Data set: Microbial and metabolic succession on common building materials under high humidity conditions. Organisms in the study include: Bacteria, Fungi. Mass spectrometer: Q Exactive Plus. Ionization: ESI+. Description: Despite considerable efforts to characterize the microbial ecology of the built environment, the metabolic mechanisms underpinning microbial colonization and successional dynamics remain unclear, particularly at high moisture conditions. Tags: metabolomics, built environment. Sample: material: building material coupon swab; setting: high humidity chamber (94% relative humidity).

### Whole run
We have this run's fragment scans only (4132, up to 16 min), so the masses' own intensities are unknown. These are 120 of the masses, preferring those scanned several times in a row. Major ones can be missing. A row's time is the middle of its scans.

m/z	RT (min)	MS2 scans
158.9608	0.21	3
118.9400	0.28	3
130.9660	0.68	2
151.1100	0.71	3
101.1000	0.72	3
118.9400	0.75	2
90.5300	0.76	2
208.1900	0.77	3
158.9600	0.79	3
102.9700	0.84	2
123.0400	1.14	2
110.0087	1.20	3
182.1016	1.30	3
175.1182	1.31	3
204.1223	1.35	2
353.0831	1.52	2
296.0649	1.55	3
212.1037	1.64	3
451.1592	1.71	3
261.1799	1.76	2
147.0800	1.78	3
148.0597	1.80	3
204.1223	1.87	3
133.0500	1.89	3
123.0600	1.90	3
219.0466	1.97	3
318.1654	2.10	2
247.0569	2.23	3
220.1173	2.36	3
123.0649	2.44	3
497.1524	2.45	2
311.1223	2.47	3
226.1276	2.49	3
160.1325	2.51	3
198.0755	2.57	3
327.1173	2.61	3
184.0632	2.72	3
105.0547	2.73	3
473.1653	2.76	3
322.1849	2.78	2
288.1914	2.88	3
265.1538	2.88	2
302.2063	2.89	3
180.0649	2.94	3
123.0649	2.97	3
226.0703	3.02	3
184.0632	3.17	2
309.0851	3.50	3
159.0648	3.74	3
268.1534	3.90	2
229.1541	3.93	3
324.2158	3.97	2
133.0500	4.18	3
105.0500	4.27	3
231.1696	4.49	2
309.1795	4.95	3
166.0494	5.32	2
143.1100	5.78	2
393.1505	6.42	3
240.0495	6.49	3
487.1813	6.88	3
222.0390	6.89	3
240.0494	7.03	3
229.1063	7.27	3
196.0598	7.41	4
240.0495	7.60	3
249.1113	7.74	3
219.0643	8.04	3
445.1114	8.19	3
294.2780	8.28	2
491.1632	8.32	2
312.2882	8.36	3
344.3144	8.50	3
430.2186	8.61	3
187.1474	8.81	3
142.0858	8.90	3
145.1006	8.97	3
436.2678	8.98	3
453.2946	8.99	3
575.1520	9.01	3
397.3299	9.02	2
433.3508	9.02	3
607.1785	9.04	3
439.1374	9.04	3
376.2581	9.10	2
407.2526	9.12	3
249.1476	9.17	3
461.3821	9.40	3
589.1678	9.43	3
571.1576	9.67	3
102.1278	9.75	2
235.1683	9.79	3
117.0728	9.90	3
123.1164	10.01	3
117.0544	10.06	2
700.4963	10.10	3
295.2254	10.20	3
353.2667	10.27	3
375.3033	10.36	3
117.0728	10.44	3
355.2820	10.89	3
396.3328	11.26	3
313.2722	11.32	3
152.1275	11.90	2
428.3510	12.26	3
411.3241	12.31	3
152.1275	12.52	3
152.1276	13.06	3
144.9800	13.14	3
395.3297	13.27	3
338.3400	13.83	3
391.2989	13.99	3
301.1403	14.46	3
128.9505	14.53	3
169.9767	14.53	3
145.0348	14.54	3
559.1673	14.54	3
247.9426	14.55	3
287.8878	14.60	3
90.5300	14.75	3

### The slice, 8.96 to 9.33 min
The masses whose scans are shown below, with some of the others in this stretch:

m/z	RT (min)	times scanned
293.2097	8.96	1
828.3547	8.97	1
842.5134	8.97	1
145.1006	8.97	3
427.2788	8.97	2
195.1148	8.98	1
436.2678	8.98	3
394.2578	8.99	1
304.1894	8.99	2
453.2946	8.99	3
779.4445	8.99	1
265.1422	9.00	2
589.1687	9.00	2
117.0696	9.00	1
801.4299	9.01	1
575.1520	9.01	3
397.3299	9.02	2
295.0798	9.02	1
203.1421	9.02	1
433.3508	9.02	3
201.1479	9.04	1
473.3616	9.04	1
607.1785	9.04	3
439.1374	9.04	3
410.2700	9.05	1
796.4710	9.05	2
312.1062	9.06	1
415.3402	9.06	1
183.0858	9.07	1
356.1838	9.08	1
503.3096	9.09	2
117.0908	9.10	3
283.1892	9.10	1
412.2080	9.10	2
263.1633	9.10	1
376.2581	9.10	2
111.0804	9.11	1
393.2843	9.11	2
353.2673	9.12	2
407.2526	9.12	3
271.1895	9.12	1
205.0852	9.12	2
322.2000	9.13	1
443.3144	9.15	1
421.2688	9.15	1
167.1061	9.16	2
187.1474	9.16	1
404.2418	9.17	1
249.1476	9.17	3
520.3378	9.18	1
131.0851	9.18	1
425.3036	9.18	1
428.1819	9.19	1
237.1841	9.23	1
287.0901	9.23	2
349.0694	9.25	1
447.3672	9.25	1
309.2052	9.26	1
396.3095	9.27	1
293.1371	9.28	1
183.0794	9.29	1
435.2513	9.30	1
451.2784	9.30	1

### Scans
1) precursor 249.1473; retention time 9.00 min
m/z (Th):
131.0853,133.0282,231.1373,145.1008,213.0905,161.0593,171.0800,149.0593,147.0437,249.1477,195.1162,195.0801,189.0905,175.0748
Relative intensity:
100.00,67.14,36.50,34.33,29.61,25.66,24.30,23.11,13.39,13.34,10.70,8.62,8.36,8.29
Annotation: Ion formula C15H21O3+; adduct and structure open.
Fragment ions: 249.1477 precursor; 231.1373 C15H19O2+ (loss of H2O); 195.1162 C15H15+ (loss of 3 H2O); 189.0905 C12H13O2+ (loss of C3H8O); 175.0748 C11H11O2+ (loss of C4H10O); 171.0800 C12H11O+; 161.0593 C10H9O2+ (loss of C5H12O); 149.0593 C9H9O2+; 147.0437 C9H7O2+; 145.1008 C11H13+; 133.0282 C8H5O2+; 131.0853 C10H11+

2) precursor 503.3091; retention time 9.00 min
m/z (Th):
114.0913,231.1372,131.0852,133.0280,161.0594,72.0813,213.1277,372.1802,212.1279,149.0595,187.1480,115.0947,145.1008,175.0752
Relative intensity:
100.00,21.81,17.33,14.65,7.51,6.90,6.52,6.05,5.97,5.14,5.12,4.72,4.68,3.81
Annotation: Tentative composition C28H43N2O6+.
Fragment ions: 372.1802 C21H26NO5+; 231.1372 C15H19O2+; 213.1277 C15H17O+; 212.1279 C11H18NO3+; 187.1480 C14H19+; 161.0594 C10H9O2+; 149.0595 C9H9O2+; 145.1008 C11H13+; 133.0280 C8H5O2+; 131.0852 C10H11+; 114.0913 C6H12NO+; 72.0813 C4H10N+

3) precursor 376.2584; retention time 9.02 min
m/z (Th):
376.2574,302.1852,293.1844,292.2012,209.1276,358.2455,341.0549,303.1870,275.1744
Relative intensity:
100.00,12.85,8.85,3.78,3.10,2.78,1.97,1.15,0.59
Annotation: Ion formula C21H34N3O3+; adduct and structure open.
Fragment ions: 376.2574 precursor; 302.1852 C17H24N3O2+ (loss of C4H10O); 293.1844 C16H25N2O3+ (loss of C5H9N); 292.2012 C16H26N3O2+ (loss of C5H8O); 275.1744 C16H23N2O2+; 209.1276 C11H17N2O2+

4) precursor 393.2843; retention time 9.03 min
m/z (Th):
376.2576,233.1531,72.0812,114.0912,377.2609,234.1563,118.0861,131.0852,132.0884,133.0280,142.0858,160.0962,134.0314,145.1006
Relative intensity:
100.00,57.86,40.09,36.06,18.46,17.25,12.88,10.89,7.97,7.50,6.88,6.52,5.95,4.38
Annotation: Tentative composition C21H37N4O3+.
Fragment ions: 376.2576 C21H34N3O3+ (loss of NH3); 233.1531 C15H21O2+; 160.0962 C7H14NO3+; 145.1006 C11H13+; 142.0858 C7H12NO2+; 133.0280 C8H5O2+; 131.0852 C10H11+; 118.0861 C5H12NO2+; 114.0912 C6H12NO+; 72.0812 C4H10N+

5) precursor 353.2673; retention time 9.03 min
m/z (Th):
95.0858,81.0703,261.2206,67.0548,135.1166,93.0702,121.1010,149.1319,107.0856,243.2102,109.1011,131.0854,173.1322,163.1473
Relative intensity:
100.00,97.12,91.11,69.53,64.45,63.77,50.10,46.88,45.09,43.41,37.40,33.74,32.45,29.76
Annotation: Lipid MG 18:3 (C21H36O4, [M+H]+); chains and positions are not fixed.
Fragment ions: 261.2206 C18H29O+ (loss of C3H8O3); 243.2102 C18H27+; 173.1322 C13H17+; 163.1473 C12H19+; 149.1319 C11H17+; 135.1166 C10H15+; 131.0854 C10H11+; 121.1010 C9H13+; 109.1011 C8H13+; 107.0856 C8H11+; 95.0858 C7H11+; 93.0702 C7H9+; 81.0703 C6H9+; 67.0548 C5H7+

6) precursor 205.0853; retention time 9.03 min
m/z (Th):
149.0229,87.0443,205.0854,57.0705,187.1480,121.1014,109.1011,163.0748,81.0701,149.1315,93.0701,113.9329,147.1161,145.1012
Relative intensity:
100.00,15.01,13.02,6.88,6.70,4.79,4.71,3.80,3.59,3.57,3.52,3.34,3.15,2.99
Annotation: Ion formula C12H13O3+; adduct and structure open. Possibly formed in the source.
Fragment ions: 205.0854 precursor; 149.0229 C8H5O3+ (loss of C4H8); 121.1014 C9H13+ (loss of C3O3); 87.0443 C4H7O2+; 57.0705 C4H9+

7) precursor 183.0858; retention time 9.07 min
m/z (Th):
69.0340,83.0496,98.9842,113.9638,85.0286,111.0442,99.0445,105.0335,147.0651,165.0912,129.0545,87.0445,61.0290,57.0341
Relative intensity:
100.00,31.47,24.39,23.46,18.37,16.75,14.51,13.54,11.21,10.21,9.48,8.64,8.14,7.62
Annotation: C6H15O6+; most likely C6H14O6 as [M+H]+. No structure assigned.
Ranked candidates for C6H14O6 [M+H]+: 0.25 Mannitol, OCC(O)C(O)C(O)C(O)CO; 0.75 other
Fragment ions: 147.0651 C6H11O4+ (loss of 2 H2O); 129.0545 C6H9O3+ (loss of 3 H2O); 111.0442 C6H7O2+; 99.0445 C5H7O2+; 87.0445 C4H7O2+; 85.0286 C4H5O2+; 83.0496 C5H7O+; 69.0340 C4H5O+; 61.0290 C2H5O2+; 57.0341 C3H5O+

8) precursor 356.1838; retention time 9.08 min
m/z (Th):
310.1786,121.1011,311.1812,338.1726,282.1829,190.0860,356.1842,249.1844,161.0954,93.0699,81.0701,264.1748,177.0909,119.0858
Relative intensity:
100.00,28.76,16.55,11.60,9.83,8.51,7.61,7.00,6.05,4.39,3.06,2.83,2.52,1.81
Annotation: Ion formula C21H26NO4+; adduct and structure open.
Fragment ions: 356.1842 precursor; 310.1786 C20H24NO2+ (loss of CH2O2); 190.0860 C11H12NO2+; 161.0954 C11H13O+; 121.1011 C9H13+; 93.0699 C7H9+

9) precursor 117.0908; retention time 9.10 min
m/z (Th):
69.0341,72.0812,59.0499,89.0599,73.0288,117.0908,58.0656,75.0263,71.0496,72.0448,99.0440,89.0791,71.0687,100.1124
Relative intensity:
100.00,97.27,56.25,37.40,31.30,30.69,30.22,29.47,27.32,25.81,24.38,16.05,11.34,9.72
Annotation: Ion formula C6H13O2+; adduct and structure open.
Fragment ions: 117.0908 precursor; 89.0599 C4H9O2+ (loss of C2H4); 73.0288 C3H5O2+ (loss of C3H8); 71.0496 C4H7O+ (loss of C2H6O); 69.0341 C4H5O+; 59.0499 C3H7O+ (loss of C3H6O)

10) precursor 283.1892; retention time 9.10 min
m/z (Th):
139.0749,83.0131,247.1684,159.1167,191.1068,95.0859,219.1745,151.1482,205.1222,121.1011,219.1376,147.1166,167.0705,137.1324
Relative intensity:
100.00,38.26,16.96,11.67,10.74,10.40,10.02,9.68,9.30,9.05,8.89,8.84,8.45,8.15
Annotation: C16H27O4+; most likely C16H26O4 as [M+H]+. No structure assigned.
Fragment ions: 247.1684 C16H23O2+ (loss of 2 H2O); 219.1745 C15H23O+ (loss of CH2O2 + H2O); 219.1376 C14H19O2+; 205.1222 C13H17O2+; 167.0705 C9H11O3+; 151.1482 C11H19+; 147.1166 C11H15+; 139.0749 C8H11O2+; 137.1324 C10H17+; 121.1011 C9H13+; 95.0859 C7H11+; 83.0131 C4H3O2+

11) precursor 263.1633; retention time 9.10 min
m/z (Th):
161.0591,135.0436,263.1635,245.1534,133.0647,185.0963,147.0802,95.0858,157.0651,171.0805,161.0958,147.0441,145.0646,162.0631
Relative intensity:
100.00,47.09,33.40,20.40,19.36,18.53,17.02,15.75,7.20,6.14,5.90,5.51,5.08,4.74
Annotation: Ion formula C16H23O3+; adduct and structure open.
Fragment ions: 263.1635 precursor; 245.1534 C16H21O2+ (loss of H2O); 185.0963 C13H13O+; 161.0958 C11H13O+; 161.0591 C10H9O2+; 147.0802 C10H11O+; 147.0441 C9H7O2+; 145.0646 C10H9O+; 135.0436 C8H7O2+; 133.0647 C9H9O+; 95.0858 C7H11+

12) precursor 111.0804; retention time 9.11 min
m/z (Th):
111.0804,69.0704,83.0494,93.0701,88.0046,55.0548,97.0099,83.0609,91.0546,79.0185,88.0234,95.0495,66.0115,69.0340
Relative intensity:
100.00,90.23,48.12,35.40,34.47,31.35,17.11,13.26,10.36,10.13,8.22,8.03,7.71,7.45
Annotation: Ion formula C7H11O+; adduct and structure open.
Ranked candidates for C7H10O [M+H]+: 0.05 4-methylhexa-3,5-dien-2-one, C=CC(C)=CC(C)=O; 0.05 hepta-3,5-dien-2-one, CC=CC=CC(C)=O; 0.90 other
Fragment ions: 111.0804 precursor; 95.0495 C6H7O+ (loss of CH4); 93.0701 C7H9+ (loss of H2O); 83.0494 C5H7O+ (loss of C2H4); 69.0704 C5H9+ (loss of C2H2O); 69.0340 C4H5O+ (loss of C3H6); 55.0548 C4H7+ (loss of C3H4O)

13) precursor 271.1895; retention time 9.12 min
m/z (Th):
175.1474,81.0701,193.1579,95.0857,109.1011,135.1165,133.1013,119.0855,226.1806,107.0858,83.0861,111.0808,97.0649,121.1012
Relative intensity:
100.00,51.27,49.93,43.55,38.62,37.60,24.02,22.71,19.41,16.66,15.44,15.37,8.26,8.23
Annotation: C15H27O4+; most likely C15H26O4 as [M+H]+. No structure assigned.
Fragment ions: 193.1579 C13H21O+ (loss of C2H6O3); 175.1474 C13H19+; 135.1165 C10H15+; 133.1013 C10H13+; 121.1012 C9H13+; 119.0855 C9H11+; 111.0808 C7H11O+; 109.1011 C8H13+; 107.0858 C8H11+; 97.0649 C6H9O+; 95.0857 C7H11+; 83.0861 C6H11+; 81.0701 C6H9+

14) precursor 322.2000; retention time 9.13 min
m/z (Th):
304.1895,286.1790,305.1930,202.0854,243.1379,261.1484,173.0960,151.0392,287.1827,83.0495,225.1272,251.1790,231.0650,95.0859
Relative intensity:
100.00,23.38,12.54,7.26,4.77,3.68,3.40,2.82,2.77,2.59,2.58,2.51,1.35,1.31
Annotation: Ion formula C18H28NO4+; adduct and structure open.
Fragment ions: 304.1895 C18H26NO3+ (loss of H2O); 286.1790 C18H24NO2+ (loss of 2 H2O); 243.1379 C16H19O2+

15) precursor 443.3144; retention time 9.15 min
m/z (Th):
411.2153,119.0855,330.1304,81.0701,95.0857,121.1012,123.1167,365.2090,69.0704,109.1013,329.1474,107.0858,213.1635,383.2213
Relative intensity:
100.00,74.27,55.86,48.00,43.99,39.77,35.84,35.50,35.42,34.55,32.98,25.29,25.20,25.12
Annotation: Tentative composition C28H43O4+.
Fragment ions: 213.1635 C16H21+; 123.1167 C9H15+; 121.1012 C9H13+; 119.0855 C9H11+; 109.1013 C8H13+; 107.0858 C8H11+; 95.0857 C7H11+; 81.0701 C6H9+; 69.0704 C5H9+

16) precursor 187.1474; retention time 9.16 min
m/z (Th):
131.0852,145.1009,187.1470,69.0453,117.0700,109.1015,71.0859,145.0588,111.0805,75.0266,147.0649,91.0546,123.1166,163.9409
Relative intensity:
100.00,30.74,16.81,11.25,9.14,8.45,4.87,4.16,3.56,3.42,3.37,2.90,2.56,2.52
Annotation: Ion formula C14H19+; adduct and structure open.
Fragment ions: 187.1470 precursor; 145.1009 C11H13+ (loss of C3H6); 131.0852 C10H11+ (loss of C4H8); 117.0700 C9H9+ (loss of C5H10); 109.1015 C8H13+ (loss of C6H6); 71.0859 C5H11+

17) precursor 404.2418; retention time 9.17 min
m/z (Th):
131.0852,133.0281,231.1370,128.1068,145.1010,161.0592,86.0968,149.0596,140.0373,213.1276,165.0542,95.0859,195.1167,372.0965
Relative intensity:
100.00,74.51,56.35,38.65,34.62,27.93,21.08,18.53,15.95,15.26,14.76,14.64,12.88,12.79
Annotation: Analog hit: Berkedrimane B | CC(=O)NC(C(=O)OC1CCC(C)(C)C2CC=C3C(=O)OCC3(O)C12C)C(C)C | [M+H-H2O]+ | delta +14.0157 | +CH2. Ion formula C23H34NO5+. Treat the relationship as a lead only.
Fragment ions: 231.1370 C15H19O2+; 213.1276 C15H17O+; 195.1167 C15H15+; 161.0592 C10H9O2+; 149.0596 C9H9O2+; 145.1010 C11H13+; 133.0281 C8H5O2+; 131.0852 C10H11+; 128.1068 C7H14NO+; 86.0968 C5H12N+

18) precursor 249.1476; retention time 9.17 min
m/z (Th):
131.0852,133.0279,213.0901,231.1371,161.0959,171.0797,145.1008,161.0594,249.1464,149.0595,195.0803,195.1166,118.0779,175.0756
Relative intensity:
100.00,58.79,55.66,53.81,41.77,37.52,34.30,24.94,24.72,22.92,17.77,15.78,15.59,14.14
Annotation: C15H21O3+; most likely C15H20O3 as [M+H]+. No structure assigned.
Fragment ions: 249.1464 precursor; 231.1371 C15H19O2+ (loss of H2O); 195.1166 C15H15+ (loss of 3 H2O); 175.0756 C11H11O2+ (loss of C4H10O); 171.0797 C12H11O+; 161.0959 C11H13O+ (loss of C4H8O2); 161.0594 C10H9O2+ (loss of C5H12O); 149.0595 C9H9O2+; 145.1008 C11H13+; 133.0279 C8H5O2+; 131.0852 C10H11+; 118.0779 C9H10+•

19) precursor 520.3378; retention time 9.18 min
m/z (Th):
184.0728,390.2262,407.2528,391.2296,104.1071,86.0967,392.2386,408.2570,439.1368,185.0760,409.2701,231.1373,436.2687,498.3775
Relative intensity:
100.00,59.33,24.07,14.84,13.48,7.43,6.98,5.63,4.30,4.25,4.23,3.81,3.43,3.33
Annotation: lysophosphatidylcholine; LPC 18:2; C26H50NO7P; [M+H]+. The chain is known only by its carbons and double bonds.
Fragment ions: 409.2701 C20H42O6P+; 184.0728 C5H15NO4P+; 104.1071 C5H14NO+; 86.0967 C5H12N+

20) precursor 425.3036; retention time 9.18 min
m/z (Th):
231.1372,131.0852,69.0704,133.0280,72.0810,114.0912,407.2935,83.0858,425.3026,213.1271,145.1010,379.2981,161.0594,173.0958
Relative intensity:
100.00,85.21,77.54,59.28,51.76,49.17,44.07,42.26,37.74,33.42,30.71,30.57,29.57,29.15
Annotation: Neutral losses: H2O to 407.2935, CH2O2 to 379.2981. Small ions: 145.1010 C11H13+, 131.0852 C10H11+, 114.0912 C6H12NO+, 83.0858 C6H11+, 72.0810 C4H10N+, 69.0704 C5H9+.

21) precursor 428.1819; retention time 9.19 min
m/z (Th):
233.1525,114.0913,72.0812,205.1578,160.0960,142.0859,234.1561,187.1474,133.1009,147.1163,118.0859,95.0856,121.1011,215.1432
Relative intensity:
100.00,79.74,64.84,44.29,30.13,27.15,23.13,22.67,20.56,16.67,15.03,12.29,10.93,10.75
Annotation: C22H31KNO5+; most likely C22H31NO5 as [M+K]+. No structure assigned. This ion alone may not settle the call.
Fragment ions: 233.1525 C15H21O2+; 215.1432 C15H19O+; 205.1578 C14H21O+; 187.1474 C14H19+; 160.0960 C7H14NO3+; 147.1163 C11H15+; 142.0859 C7H12NO2+; 133.1009 C10H13+; 121.1011 C9H13+; 118.0859 C5H12NO2+; 114.0913 C6H12NO+; 95.0856 C7H11+; 72.0812 C4H10N+

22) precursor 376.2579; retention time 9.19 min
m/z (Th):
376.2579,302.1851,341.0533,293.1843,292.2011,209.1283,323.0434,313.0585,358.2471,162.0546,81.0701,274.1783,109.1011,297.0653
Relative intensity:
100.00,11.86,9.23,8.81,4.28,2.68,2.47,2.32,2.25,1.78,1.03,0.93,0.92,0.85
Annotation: Tentatively CC(C)(C)C(=O)Nc1cc(NC(=O)C(C)(C)C)cc(NC(=O)C(C)(C)C)c1 (C21H33N3O3, [M+H]+). Class: Benzene and substituted derivatives.
Ranked candidates for C21H33N3O3 [M+H]+: 0.63 CC(C)(C)C(=O)Nc1cc(NC(=O)C(C)(C)C)cc(NC(=O)C(C)(C)C)c1; 0.03 CC(C)(C)C(=O)Nc1ccc(NC(=O)C(C)(C)C)c(NC(=O)C(C)(C)C)c1; 0.03 CC(C)CC(=O)Nc1cc(NC(=O)C(C)(C)C)cc(NC(=O)C(C)(C)C)c1; 0.31 other
Fragment ions: 376.2579 precursor; 358.2471 C21H32N3O2+ (loss of H2O); 302.1851 C17H24N3O2+ (loss of C4H10O); 292.2011 C16H26N3O2+ (loss of C5H8O); 209.1283 C11H17N2O2+; 162.0546 C9H8NO2+; 109.1011 C8H13+; 81.0701 C6H9+

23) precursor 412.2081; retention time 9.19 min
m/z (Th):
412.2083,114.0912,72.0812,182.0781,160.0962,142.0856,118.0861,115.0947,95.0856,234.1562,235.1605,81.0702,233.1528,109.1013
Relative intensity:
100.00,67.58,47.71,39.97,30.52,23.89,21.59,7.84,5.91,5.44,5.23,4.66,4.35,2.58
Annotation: C22H31NNaO5+; most likely C22H31NO5 as [M+Na]+. No structure assigned. This ion alone may not settle the call.
Fragment ions: 412.2083 precursor; 233.1528 C15H21O2+; 182.0781 C7H13NNaO3+; 160.0962 C7H14NO3+; 142.0856 C7H12NO2+; 118.0861 C5H12NO2+; 114.0912 C6H12NO+; 95.0856 C7H11+; 81.0702 C6H9+; 72.0812 C4H10N+

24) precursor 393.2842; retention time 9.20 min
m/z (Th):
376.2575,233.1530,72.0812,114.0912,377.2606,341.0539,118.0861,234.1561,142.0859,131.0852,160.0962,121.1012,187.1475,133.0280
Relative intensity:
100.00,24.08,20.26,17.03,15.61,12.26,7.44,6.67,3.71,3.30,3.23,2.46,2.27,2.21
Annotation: Comes out with scan 22, and the two masses fit one molecule, C21H33N3O3, as [M+H]+ there and [M+NH4]+ here. That would make the ion C21H37N4O3+.
Fragment ions: 376.2575 C21H34N3O3+ (loss of NH3); 233.1530 C15H21O2+; 118.0861 C5H12NO2+; 114.0912 C6H12NO+; 72.0812 C4H10N+

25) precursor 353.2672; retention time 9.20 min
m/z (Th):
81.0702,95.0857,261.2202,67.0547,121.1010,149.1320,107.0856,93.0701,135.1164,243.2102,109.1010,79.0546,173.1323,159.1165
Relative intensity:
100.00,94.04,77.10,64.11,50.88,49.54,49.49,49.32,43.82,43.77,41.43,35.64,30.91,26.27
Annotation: Lipid MG 18:3 (C21H36O4, [M+H]+); chains and positions are not fixed.
Fragment ions: 261.2202 C18H29O+ (loss of C3H8O3); 243.2102 C18H27+; 173.1323 C13H17+; 159.1165 C12H15+; 149.1320 C11H17+; 135.1164 C10H15+; 121.1010 C9H13+; 109.1010 C8H13+; 107.0856 C8H11+; 95.0857 C7H11+; 93.0701 C7H9+; 81.0702 C6H9+; 79.0546 C6H7+; 67.0547 C5H7+

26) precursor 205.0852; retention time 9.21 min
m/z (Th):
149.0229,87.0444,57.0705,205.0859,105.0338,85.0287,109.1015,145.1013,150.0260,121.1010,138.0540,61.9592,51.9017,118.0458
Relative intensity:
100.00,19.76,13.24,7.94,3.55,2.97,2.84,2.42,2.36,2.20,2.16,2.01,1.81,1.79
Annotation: Ion formula C12H13O3+; adduct and structure open. Possibly formed in the source.
Fragment ions: 205.0859 precursor; 149.0229 C8H5O3+ (loss of C4H8); 87.0444 C4H7O2+; 57.0705 C4H9+

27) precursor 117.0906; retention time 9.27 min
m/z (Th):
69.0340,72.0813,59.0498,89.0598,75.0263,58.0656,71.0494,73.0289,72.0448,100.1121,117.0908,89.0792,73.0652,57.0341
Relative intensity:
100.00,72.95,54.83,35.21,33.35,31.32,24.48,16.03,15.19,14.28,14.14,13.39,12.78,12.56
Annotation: Ion formula C6H13O2+; adduct and structure open.
Fragment ions: 117.0908 precursor; 89.0598 C4H9O2+ (loss of C2H4); 73.0652 C4H9O+ (loss of C2H4O); 73.0289 C3H5O2+ (loss of C3H8); 71.0494 C4H7O+ (loss of C2H6O); 69.0340 C4H5O+; 59.0498 C3H7O+ (loss of C3H6O); 57.0341 C3H5O+ (loss of C3H8O)

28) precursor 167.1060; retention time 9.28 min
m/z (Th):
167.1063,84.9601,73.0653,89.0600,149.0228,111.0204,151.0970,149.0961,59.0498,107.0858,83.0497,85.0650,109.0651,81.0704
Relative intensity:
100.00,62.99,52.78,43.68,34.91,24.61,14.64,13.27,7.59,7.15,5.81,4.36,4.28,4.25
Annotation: Tentative composition C10H15O2+.

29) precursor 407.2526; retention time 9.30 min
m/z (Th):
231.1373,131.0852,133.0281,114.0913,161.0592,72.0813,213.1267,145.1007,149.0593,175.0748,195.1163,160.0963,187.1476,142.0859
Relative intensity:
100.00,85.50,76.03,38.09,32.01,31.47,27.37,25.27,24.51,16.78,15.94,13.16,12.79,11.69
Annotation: Appears at about the same time as scan 21, and together they fit one molecule, C22H31NO5, as [M+K]+ there and [M+NH4]+ here. Tentatively Purpuride D, CC(=O)NC(C(=O)OC1CCC(C)(C)C2C=CC3=C(COC3=O)C12C)C(C)C (C22H31NO5, [M+NH4]+).
Ranked candidates for C22H31NO5 [M+NH4]+: 0.67 Purpuride D, CC(=O)NC(C(=O)OC1CCC(C)(C)C2C=CC3=C(COC3=O)C12C)C(C)C; 0.33 other
Fragment ions: 231.1373 C15H19O2+; 213.1267 C15H17O+; 195.1163 C15H15+; 187.1476 C14H19+; 175.0748 C11H11O2+; 161.0592 C10H9O2+; 160.0963 C7H14NO3+; 149.0593 C9H9O2+; 145.1007 C11H13+; 142.0859 C7H12NO2+; 133.0281 C8H5O2+; 131.0852 C10H11+; 114.0913 C6H12NO+; 72.0813 C4H10N+

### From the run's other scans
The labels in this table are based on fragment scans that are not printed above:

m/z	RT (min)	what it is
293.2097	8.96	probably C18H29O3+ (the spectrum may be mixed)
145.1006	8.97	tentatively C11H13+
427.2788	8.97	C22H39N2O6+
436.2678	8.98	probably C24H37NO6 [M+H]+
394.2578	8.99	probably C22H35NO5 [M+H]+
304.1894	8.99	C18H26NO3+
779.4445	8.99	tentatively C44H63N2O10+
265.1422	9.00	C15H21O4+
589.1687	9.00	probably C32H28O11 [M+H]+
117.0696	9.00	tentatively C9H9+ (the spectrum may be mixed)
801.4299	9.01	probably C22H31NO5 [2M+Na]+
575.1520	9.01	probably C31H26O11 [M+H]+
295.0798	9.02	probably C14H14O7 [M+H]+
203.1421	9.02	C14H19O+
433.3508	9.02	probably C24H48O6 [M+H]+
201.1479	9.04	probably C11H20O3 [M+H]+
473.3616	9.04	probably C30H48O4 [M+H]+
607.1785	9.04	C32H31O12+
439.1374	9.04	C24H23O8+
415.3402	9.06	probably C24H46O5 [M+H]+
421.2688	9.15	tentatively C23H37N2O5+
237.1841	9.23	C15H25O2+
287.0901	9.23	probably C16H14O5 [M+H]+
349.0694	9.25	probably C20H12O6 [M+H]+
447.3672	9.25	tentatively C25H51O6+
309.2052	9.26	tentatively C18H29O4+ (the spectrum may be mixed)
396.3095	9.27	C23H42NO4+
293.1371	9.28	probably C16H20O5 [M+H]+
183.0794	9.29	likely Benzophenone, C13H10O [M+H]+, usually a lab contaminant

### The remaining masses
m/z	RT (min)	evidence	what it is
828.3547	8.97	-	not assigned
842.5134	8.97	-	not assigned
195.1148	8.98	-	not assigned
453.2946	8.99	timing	probably [M+NH4]+ of the molecule that gives 436.2678 (C24H37NO6)
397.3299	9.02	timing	probably [M+H-2H2O]+ of the molecule that gives 433.3508 (C24H48O6)
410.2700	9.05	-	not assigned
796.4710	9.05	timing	probably [2M+NH4]+ of the molecule that gives 407.2526 (tentatively Purpuride D)
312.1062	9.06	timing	probably [M+NH4]+ of the molecule that gives 295.0798 (C14H14O7)
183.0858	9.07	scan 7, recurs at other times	probably C6H14O6 [M+H]+ (perhaps background, or a peak's tail)
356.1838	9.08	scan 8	C21H26NO4+
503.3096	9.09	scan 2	tentatively C28H43N2O6+
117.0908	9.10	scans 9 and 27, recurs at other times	C6H13O2+ (perhaps background, or a peak's tail)
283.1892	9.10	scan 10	probably C16H26O4 [M+H]+
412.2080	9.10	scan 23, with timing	probably [M+Na]+ of the molecule that gives 407.2526 (tentatively Purpuride D)
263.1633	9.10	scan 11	C16H23O3+
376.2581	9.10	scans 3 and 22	tentatively CC(C)(C)C(=O)Nc1cc(NC(=O)C(C)(C)C)cc(NC(=O)C(C)(C)C)c1, C21H33N3O3 [M+H]+, usually a lab contaminant
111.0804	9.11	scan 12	C7H11O+
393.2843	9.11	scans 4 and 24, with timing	probably [M+NH4]+ of the molecule that gives 376.2581 (C21H33N3O3), usually a lab contaminant
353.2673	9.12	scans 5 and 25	MG 18:3, C21H36O4 [M+H]+
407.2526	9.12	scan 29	tentatively Purpuride D, C22H31NO5 [M+NH4]+
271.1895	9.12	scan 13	probably C15H26O4 [M+H]+
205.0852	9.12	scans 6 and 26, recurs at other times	C12H13O3+ (perhaps background, or a peak's tail)
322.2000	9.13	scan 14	C18H28NO4+
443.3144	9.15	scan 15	tentatively C28H43O4+
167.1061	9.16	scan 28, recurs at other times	tentatively C10H15O2+ (perhaps background, or a peak's tail)
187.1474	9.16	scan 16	C14H19+
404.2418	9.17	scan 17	C23H34NO5+
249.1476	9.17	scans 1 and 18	probably C15H20O3 [M+H]+
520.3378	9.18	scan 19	LPC 18:2, C26H50NO7P [M+H]+
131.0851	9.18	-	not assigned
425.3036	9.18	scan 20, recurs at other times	not assigned (perhaps background, or a peak's tail)
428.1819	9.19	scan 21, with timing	probably [M+K]+ of the molecule that gives 407.2526 (tentatively Purpuride D)
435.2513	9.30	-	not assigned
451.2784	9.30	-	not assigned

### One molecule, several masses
- At 8.98 min, 2 masses probably come from one molecule, C24H37NO6: 436.2678 [M+H]+ and 453.2946 [M+NH4]+.
- At 9.02 min, 2 masses probably come from one molecule, C14H14O7: 295.0798 [M+H]+ and 312.1062 [M+NH4]+.
- At 9.02 min, 2 masses probably come from one molecule, C24H48O6: 433.3508 [M+H]+ and 397.3299 [M+H-2H2O]+.
- At 9.10 min, 2 masses probably come from one molecule, tentatively CC(C)(C)C(=O)Nc1cc(NC(=O)C(C)(C)C)cc(NC(=O)C(C)(C)C)c1 (C21H33N3O3), usually a lab contaminant: 376.2581 [M+H]+ and 393.2843 [M+NH4]+.
- At 9.12 min, 4 masses probably come from one molecule, tentatively Purpuride D (C22H31NO5): 407.2526 [M+NH4]+, 412.2080 [M+Na]+, 428.1819 [M+K]+ and 796.4710 [2M+NH4]+.